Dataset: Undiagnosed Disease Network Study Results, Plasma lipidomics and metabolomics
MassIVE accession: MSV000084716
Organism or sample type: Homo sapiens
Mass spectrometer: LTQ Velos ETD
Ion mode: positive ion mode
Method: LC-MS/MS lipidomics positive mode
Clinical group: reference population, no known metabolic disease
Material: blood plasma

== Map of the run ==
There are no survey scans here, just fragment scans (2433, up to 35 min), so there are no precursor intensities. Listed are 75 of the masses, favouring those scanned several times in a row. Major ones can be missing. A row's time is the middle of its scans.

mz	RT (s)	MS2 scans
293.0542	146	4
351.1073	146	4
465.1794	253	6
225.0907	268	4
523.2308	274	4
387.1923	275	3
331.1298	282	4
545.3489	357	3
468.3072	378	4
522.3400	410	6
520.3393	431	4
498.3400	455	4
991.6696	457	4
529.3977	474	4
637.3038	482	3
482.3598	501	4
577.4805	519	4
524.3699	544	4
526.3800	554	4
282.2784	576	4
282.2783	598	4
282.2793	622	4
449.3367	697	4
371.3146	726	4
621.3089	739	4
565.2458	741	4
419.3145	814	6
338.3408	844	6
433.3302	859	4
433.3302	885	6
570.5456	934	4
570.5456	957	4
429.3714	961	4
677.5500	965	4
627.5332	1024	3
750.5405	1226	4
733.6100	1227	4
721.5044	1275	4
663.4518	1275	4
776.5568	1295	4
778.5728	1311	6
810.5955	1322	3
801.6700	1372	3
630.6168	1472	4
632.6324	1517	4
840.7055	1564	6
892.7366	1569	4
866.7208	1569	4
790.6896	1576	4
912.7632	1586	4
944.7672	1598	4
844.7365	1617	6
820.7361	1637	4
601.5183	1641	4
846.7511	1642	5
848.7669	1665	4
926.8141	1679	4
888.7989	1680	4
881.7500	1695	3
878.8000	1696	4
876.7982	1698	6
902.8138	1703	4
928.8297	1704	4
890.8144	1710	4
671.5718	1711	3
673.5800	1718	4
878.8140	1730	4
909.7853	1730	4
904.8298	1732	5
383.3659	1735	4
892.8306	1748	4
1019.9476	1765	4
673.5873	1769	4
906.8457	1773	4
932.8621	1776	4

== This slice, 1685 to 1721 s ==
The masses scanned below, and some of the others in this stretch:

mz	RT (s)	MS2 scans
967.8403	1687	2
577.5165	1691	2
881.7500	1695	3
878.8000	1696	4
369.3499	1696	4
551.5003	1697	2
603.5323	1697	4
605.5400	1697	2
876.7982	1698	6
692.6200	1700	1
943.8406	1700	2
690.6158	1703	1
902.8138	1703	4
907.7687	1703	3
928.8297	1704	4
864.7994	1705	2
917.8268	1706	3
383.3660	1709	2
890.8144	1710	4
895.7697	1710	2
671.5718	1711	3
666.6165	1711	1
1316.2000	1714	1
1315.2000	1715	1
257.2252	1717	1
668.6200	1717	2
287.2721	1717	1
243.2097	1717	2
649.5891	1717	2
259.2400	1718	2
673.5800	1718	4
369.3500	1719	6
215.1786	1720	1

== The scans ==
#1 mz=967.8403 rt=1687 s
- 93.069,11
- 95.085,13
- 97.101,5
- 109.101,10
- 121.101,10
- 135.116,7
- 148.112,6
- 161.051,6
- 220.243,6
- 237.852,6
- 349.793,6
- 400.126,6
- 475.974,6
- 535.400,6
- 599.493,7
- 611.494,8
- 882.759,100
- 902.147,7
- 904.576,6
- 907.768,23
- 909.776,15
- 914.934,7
Best ion formula, uncertain: C61H111N2O6+. This ion alone may not settle the call.

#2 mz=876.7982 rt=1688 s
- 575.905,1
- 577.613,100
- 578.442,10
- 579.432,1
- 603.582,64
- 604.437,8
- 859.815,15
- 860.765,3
Best ion formula, uncertain: C55H106NO6+.

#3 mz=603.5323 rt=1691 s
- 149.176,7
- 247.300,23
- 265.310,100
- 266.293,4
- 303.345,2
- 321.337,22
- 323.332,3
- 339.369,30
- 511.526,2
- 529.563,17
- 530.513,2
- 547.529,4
Composition C39H71O4+; not identified further. This scan alone may not settle the call.

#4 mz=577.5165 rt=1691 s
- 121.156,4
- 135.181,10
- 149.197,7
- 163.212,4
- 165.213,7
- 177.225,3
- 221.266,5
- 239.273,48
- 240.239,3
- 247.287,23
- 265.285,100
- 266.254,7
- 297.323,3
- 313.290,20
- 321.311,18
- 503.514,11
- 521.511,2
Composition C37H69O4+; not identified further. This scan alone may not settle the call.

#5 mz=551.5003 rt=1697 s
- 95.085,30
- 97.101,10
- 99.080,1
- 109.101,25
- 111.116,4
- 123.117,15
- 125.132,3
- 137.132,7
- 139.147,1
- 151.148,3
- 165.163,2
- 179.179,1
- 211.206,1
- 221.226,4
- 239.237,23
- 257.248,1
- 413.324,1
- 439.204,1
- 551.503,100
Composition C35H67O4+; not identified further. Class: Glycerolipids.
Peak assignments:
- 95.085 = C7H11+
- 97.101 = C7H13+
- 109.101 = C8H13+
- 111.116 = C8H15+
- 123.117 = C9H15+
- 125.132 = C9H17+
- 137.132 = C10H17+
- 151.148 = C11H19+
- 165.163 = C12H21+
- 221.226 = C16H29+
- 239.237 = C16H31O+
- 551.503 = precursor

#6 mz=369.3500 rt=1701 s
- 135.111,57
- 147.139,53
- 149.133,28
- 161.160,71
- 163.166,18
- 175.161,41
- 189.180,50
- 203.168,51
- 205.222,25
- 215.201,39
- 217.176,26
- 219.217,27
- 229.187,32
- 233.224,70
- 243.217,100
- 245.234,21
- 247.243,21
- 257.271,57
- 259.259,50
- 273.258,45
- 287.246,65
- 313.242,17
Best ion formula, uncertain: C27H45+. This scan alone may not settle the call. Much of the strong signal is not assigned to this ion.

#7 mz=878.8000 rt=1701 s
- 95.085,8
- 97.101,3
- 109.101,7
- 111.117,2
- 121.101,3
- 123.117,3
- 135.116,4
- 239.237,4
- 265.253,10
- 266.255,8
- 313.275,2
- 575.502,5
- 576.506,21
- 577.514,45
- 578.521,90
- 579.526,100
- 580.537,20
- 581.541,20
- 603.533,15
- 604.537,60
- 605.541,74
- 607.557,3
Fragments with one fitting formula: 109.101 C8H13+, 95.085 C7H11+. No formula scored well. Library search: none.

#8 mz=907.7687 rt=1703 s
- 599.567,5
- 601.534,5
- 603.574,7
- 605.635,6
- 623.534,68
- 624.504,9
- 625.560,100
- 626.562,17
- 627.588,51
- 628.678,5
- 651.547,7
Composition C57H104NaO6+; not identified further. This scan alone may not settle the call.

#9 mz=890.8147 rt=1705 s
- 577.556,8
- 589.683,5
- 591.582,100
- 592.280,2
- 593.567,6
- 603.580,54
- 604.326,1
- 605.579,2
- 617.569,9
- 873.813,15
Best ion formula, uncertain: C56H108NO6+. This scan alone may not settle the call.

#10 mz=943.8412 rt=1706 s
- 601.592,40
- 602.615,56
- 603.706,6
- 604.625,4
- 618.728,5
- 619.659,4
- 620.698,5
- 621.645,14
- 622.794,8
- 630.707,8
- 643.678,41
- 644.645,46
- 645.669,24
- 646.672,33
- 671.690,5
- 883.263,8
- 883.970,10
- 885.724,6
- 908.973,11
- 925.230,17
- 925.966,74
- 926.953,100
Best ion formula, uncertain: C59H111N2O6+. This ion alone may not settle the call.

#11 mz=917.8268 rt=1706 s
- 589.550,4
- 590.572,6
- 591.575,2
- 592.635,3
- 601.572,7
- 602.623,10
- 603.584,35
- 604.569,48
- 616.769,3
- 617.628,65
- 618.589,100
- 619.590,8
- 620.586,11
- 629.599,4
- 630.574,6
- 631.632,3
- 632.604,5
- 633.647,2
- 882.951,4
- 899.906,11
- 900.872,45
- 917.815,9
Best ion formula, uncertain: C57H109N2O6+. This ion alone may not settle the call.

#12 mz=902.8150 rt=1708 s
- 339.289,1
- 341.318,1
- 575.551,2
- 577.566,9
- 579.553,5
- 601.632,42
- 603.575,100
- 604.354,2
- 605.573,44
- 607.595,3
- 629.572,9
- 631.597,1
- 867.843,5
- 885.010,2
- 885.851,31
Composition C57H108NO6+; not identified further. This scan alone may not settle the call.

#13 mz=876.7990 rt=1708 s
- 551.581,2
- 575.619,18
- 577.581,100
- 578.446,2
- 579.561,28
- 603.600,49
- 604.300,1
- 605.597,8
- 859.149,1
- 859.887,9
Composition C55H106NO6+; not identified further. This scan alone may not settle the call.

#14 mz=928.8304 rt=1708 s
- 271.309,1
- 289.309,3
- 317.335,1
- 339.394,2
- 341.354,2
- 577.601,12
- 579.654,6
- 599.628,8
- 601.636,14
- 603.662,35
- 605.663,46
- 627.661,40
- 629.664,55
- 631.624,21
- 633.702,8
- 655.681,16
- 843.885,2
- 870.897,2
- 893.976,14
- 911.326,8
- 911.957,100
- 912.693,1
Best ion formula, uncertain: C59H110NO6+.

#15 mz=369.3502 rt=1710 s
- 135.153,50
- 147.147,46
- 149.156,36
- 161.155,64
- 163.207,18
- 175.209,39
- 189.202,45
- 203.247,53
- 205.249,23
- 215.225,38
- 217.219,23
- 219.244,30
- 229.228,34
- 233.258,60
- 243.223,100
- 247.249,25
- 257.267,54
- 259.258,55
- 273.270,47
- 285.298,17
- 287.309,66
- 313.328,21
Composition C27H45+; not identified further. This scan alone may not settle the call. Much of the strong signal is not assigned to this ion.

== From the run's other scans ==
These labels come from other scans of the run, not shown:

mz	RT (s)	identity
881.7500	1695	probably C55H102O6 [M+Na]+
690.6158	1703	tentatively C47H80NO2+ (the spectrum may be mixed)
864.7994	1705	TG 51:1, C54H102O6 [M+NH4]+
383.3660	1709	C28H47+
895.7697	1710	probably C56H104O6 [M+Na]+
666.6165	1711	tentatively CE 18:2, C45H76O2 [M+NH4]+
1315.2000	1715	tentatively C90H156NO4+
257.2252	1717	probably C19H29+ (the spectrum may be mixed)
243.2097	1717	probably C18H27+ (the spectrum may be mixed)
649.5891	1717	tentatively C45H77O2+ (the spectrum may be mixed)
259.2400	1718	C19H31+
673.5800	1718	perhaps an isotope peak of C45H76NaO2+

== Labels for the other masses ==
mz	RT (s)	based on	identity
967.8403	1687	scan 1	tentatively C61H111N2O6+
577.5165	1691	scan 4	probably C37H69O4+
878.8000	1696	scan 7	unknown
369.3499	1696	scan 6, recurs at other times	tentatively C27H45+ (the spectrum may be mixed) (perhaps background, or a peak's tail)
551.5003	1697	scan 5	C35H67O4+
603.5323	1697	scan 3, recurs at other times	probably C39H71O4+ (perhaps background, or a peak's tail)
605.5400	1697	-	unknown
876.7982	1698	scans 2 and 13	tentatively C55H106NO6+
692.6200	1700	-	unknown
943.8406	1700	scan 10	tentatively C59H111N2O6+
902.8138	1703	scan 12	probably C57H108NO6+
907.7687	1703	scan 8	probably C57H104NaO6+
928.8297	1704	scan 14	tentatively C59H110NO6+
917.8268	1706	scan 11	tentatively C57H109N2O6+
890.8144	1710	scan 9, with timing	probably [M+NH4]+ of the molecule that gives 895.7697 (C56H104O6)
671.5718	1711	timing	probably [M+Na]+ of the molecule that gives 666.6165 (tentatively CE 18:2)
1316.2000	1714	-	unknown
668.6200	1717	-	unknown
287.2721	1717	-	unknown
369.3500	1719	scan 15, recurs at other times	probably C27H45+ (the spectrum may be mixed) (perhaps background, or a peak's tail)
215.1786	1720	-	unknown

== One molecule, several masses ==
- At 1710 s, 2 masses probably come from one molecule, C56H104O6: 895.7697 [M+Na]+ and 890.8144 [M+NH4]+.
- At 1711 s, 2 masses probably come from one molecule, tentatively CE 18:2 (C45H76O2): 666.6165 [M+NH4]+ and 671.5718 [M+Na]+.